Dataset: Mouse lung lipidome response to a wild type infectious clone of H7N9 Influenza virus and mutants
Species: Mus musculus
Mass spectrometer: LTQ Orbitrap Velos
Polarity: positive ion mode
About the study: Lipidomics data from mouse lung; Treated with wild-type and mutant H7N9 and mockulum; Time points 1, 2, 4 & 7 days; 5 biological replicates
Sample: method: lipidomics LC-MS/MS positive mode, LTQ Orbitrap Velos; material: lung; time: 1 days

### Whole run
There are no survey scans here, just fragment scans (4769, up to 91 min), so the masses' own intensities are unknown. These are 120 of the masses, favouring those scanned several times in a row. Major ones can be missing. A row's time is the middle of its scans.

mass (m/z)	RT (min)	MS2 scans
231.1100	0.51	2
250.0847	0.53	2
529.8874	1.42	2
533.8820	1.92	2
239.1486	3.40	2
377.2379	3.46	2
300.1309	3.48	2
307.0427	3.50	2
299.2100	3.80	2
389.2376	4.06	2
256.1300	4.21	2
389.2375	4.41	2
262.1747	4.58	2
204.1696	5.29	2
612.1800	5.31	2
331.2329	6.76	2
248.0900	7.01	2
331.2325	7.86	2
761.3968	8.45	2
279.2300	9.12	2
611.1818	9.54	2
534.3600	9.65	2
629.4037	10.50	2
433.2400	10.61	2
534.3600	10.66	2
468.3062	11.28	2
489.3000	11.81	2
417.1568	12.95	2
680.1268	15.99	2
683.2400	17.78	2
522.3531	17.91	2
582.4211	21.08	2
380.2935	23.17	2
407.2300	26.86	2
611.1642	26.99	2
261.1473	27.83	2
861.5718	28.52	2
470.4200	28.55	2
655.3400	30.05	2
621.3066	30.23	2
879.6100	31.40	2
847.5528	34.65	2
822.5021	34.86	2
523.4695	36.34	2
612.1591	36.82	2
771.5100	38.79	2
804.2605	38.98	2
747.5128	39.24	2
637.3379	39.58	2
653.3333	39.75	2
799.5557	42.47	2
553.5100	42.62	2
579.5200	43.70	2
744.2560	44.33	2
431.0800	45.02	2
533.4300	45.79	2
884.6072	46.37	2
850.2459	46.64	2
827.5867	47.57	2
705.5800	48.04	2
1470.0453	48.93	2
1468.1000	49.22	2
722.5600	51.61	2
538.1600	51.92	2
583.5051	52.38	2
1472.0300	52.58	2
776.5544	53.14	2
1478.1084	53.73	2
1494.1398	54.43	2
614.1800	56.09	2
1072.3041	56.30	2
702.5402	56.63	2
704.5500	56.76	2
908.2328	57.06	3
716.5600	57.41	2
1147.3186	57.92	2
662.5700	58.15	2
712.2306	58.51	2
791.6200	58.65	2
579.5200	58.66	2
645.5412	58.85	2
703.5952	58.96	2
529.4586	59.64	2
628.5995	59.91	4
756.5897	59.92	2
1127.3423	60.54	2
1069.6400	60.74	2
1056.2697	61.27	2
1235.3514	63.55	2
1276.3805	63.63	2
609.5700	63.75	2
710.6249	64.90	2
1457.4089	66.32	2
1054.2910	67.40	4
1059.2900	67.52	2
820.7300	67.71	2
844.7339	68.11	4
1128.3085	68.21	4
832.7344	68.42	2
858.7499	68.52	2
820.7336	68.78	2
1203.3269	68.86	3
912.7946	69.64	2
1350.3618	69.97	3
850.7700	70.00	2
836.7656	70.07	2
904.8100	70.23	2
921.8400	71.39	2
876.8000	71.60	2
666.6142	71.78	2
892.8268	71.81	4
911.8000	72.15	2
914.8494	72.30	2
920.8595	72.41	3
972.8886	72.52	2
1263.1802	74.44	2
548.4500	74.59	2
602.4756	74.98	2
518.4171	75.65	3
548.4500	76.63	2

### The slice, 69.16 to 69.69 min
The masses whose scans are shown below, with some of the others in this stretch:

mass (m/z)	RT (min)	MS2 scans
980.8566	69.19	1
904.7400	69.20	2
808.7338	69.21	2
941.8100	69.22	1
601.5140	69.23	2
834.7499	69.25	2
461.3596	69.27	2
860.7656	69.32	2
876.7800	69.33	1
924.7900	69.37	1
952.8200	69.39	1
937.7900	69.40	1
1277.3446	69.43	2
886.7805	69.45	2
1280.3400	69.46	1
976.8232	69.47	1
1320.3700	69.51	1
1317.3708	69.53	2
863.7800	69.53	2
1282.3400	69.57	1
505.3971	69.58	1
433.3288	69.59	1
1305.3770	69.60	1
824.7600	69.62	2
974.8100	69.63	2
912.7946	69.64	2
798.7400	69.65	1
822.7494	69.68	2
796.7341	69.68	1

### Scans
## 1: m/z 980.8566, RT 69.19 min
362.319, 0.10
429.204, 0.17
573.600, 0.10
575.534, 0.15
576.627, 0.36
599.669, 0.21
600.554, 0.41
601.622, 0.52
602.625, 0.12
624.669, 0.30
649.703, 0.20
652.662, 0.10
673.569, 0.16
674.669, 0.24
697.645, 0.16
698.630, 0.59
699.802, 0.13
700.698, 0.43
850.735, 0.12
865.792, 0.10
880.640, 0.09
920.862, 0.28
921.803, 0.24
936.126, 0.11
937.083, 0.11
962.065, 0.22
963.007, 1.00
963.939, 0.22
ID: Ion formula probably C63H114NO6+.

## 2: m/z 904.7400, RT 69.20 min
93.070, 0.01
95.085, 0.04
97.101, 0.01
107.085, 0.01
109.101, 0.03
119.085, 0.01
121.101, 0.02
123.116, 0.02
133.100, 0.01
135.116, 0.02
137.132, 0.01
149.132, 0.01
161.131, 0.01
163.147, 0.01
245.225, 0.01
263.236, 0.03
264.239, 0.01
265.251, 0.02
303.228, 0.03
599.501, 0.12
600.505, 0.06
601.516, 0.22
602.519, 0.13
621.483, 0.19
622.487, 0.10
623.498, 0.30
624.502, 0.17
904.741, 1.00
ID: Fragments with one fitting formula: 135.116 C10H15+, 123.116 C9H15+, 121.101 C9H13+, 109.101 C8H13+, 95.085 C7H11+.

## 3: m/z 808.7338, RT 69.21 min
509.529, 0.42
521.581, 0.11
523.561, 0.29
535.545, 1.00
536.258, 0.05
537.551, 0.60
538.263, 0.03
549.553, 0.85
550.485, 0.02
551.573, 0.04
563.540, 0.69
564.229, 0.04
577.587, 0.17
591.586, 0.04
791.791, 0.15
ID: Ion formula probably C50H98NO6+. Estimated probability 0.82.
Peak assignments: 509.529 C34H69O2+; 535.545 C36H71O2+; 551.573 C37H75O2+; 563.540 C37H71O3+; 577.587 C39H77O2+

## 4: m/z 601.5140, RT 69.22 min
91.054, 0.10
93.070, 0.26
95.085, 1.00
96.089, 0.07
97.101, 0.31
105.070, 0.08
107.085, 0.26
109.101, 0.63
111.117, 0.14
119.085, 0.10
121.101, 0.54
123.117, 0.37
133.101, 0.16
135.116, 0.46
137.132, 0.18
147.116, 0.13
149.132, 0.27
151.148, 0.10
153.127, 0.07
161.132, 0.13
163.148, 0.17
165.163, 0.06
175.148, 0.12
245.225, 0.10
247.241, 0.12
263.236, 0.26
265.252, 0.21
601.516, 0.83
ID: C39H69O4+; most likely C39H70O5 as [M+H-H2O]+. No structure assigned. Estimated probability 0.84.
Peak assignments: 91.054 C7H7+; 93.070 C7H9+; 95.085 C7H11+; 97.101 C7H13+; 105.070 C8H9+; 107.085 C8H11+; 109.101 C8H13+; 111.117 C8H15+; 119.085 C9H11+; 121.101 C9H13+; 123.117 C9H15+; 133.101 C10H13+; 135.116 C10H15+; 137.132 C10H17+; 147.116 C11H15+; 149.132 C11H17+; 151.148 C11H19+; 153.127 C10H17O+; 161.132 C12H17+; 163.148 C12H19+; 165.163 C12H21+; 175.148 C13H19+; 245.225 C18H29+; 247.241 C18H31+; 263.236 C18H31O+; 265.252 C18H33O+; 601.516 precursor

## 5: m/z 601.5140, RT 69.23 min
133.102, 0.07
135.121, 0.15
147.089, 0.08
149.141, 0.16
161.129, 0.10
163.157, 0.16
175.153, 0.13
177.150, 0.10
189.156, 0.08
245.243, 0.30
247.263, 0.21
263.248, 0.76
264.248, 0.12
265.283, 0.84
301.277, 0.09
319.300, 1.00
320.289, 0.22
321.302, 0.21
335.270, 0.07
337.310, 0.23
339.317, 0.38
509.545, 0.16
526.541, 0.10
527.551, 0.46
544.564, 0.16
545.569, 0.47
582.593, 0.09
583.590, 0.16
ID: Ion formula probably C39H69O4+. Some main peaks are unassigned, so the spectrum may be mixed.

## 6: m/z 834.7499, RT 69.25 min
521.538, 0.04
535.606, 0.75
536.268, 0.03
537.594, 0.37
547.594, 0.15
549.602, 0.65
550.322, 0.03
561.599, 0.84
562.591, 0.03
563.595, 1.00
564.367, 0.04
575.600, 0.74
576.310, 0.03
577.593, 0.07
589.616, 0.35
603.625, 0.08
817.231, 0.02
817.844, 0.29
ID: Ion formula probably C52H100NO6+.

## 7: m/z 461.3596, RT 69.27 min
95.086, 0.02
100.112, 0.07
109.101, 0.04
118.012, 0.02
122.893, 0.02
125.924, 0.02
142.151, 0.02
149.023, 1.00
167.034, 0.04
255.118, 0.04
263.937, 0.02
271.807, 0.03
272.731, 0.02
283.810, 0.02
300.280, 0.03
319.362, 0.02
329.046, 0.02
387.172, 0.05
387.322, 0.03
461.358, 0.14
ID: C29H49O4+; most likely C29H48O4 as [M+H]+. No structure assigned. Estimated probability 0.90. Class: Benzene and substituted derivatives.
Structure candidates for C29H48O4 [M+H]+, most likely first: 1-O-decyl 2-O-undecyl benzene-1,2-dicarboxylate, CCCCCCCCCCCOC(=O)c1ccccc1C(=O)OCCCCCCCCCC (0.16); 2-henicosoxycarbonylbenzoic acid, CCCCCCCCCCCCCCCCCCCCCOC(=O)c1ccccc1C(=O)O (0.10); 2-O-heptan-2-yl 1-O-tetradecyl benzene-1,2-dicarboxylate, CCCCCCCCCCCCCCOC(=O)c1ccccc1C(=O)OC(C)CCCCC (0.03); not listed (0.71)
Peak assignments: 149.023 C8H5O3+; 167.034 C8H7O4+; 461.358 precursor

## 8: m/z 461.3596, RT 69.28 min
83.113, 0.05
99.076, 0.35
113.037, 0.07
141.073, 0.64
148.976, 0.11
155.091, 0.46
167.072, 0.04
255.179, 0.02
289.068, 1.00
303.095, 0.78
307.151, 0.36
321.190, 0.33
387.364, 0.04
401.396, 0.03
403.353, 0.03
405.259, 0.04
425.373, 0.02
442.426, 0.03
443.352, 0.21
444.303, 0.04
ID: Composition C29H49O4+; not identified further. This scan alone may not settle the call. Some main peaks are unassigned, so the spectrum may be mixed.

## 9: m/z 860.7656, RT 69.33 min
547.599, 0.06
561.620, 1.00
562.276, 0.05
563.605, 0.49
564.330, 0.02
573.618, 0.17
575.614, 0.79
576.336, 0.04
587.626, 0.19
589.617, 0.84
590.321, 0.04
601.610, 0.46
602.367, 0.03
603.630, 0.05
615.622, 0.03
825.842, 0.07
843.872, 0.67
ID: Composition C54H102NO6+; not identified further. This scan alone may not settle the call.

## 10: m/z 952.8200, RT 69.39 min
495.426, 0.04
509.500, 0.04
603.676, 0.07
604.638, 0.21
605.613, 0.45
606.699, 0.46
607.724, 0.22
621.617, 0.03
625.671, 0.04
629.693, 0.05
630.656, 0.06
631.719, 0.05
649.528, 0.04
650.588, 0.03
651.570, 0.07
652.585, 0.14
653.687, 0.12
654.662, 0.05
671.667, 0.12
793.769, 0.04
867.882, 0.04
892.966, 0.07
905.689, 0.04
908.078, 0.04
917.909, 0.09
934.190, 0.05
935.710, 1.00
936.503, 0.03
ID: Ion formula probably C61H108NO6+. The selected precursor is its M+2 isotope peak.

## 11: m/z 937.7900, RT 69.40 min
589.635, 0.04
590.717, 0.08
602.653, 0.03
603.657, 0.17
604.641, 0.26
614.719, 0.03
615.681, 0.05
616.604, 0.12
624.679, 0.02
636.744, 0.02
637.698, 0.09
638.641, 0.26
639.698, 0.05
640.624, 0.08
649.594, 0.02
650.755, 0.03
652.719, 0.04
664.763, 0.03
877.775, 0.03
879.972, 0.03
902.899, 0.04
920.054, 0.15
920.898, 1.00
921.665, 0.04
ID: Ion formula probably C59H105N2O6+. This ion alone may not settle the call.

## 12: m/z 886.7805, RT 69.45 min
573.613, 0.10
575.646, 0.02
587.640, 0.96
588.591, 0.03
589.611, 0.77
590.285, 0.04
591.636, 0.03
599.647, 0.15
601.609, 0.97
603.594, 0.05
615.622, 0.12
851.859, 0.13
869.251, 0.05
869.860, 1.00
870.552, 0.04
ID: Ion formula probably C56H104NO6+. This scan alone may not settle the call.

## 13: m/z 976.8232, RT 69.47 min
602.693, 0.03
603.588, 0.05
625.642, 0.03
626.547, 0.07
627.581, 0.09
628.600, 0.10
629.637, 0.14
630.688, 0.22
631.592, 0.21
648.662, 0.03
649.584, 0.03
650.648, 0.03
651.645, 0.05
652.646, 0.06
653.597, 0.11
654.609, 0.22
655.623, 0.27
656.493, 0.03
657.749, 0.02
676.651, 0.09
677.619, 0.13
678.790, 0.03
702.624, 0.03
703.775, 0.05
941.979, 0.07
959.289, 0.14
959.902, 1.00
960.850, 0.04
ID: Ion formula probably C61H111NNaO6+. This ion alone may not settle the call.

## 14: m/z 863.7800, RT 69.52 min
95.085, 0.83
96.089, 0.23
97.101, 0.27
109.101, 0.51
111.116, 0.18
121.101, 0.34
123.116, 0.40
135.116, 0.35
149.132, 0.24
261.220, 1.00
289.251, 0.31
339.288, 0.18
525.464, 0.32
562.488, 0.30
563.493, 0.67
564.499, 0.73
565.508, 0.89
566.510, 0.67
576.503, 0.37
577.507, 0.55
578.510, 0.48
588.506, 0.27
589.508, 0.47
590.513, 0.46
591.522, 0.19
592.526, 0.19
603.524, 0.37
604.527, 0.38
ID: Ion formula probably C53H103N2O6+. This ion alone may not settle the call. Estimated probability 0.84.
Peak assignments: 95.085 C7H11+; 97.101 C7H13+; 109.101 C8H13+; 111.116 C8H15+; 121.101 C9H13+; 123.116 C9H15+; 135.116 C10H15+; 149.132 C11H17+; 261.220 C18H29O+; 289.251 C20H33O+; 339.288 C21H39O3+; 564.499 C35H66NO4+; 566.510 C35H68NO4+; 577.507 C36H67NO4+•; 578.510 C36H68NO4+; 590.513 C37H68NO4+; 591.522 C37H69NO4+•; 592.526 C37H70NO4+; 604.527 C38H70NO4+

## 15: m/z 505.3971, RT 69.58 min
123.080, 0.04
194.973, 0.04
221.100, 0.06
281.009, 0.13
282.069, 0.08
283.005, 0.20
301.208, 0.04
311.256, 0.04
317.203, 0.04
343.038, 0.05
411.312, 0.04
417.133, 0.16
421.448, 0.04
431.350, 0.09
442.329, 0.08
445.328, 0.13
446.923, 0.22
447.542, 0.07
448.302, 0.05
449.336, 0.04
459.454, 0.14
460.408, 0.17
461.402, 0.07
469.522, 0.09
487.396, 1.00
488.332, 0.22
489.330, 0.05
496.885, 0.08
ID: Ion formula probably C30H53N2O4+. Some main peaks are unassigned, so the spectrum may be mixed.

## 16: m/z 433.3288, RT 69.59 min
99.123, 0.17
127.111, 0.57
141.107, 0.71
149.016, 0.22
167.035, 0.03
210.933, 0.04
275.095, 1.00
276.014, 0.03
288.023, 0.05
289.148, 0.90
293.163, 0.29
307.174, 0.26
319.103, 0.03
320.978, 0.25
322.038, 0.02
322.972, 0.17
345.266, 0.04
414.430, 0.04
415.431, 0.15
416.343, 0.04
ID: Ion formula probably C27H45O4+. Some main peaks are unassigned, so the spectrum may be mixed.

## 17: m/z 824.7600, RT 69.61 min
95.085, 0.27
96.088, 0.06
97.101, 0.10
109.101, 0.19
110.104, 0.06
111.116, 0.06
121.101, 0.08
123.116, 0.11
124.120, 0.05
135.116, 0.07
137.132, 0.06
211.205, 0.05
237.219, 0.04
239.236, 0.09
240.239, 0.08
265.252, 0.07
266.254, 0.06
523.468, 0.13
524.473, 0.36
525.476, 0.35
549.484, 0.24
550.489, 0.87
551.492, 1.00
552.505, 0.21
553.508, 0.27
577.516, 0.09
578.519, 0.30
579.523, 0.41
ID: Ion formula probably C51H100NO6+. The selected precursor is its M+2 isotope peak.

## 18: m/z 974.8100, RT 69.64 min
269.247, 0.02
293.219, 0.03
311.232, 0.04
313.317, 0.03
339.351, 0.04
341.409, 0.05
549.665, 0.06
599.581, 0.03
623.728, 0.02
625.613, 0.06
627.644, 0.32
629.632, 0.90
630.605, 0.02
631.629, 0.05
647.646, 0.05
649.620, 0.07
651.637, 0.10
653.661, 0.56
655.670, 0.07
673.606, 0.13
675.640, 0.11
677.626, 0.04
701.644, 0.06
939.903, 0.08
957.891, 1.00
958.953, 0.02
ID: Ion formula probably C63H108NO6+.

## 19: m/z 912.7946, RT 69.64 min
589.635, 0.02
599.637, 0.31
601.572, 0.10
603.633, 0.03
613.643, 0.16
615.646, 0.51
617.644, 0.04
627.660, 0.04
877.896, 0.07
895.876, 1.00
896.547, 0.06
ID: Ion formula probably C58H106NO6+.

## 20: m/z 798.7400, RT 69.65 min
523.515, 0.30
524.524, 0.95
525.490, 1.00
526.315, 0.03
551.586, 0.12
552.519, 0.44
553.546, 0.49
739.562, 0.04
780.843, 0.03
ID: Ion formula probably C49H98NO6+. The selected precursor is its M+2 isotope peak.

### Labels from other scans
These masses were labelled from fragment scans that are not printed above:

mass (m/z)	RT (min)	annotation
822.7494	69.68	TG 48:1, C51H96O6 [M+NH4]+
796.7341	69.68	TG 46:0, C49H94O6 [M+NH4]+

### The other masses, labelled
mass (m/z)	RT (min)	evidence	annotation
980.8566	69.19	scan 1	tentatively C63H114NO6+
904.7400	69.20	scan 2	no label
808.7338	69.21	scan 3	tentatively C50H98NO6+
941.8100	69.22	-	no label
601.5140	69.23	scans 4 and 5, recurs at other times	probably C39H70O5 [M+H-H2O]+ (perhaps background, or a peak's tail)
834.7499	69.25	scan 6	tentatively C52H100NO6+
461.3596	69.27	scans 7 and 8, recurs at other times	probably C29H48O4 [M+H]+ (perhaps background, or a peak's tail)
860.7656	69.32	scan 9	probably C54H102NO6+
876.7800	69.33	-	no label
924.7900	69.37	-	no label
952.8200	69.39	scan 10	perhaps an isotope peak of C61H108NO6+
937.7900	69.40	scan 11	tentatively C59H105N2O6+
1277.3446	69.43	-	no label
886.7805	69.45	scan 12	tentatively C56H104NO6+
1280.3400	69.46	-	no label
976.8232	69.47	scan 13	tentatively C61H111NNaO6+
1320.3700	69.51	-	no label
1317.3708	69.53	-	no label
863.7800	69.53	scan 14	tentatively C53H103N2O6+
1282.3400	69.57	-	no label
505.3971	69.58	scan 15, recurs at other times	tentatively C30H53N2O4+ (the spectrum may be mixed) (perhaps background, or a peak's tail)
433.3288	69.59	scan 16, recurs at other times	tentatively C27H45O4+ (the spectrum may be mixed) (perhaps background, or a peak's tail)
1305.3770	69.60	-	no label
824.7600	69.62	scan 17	perhaps an isotope peak of C51H100NO6+
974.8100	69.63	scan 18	tentatively C63H108NO6+
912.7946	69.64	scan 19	tentatively C58H106NO6+
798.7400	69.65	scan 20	perhaps an isotope peak of C49H98NO6+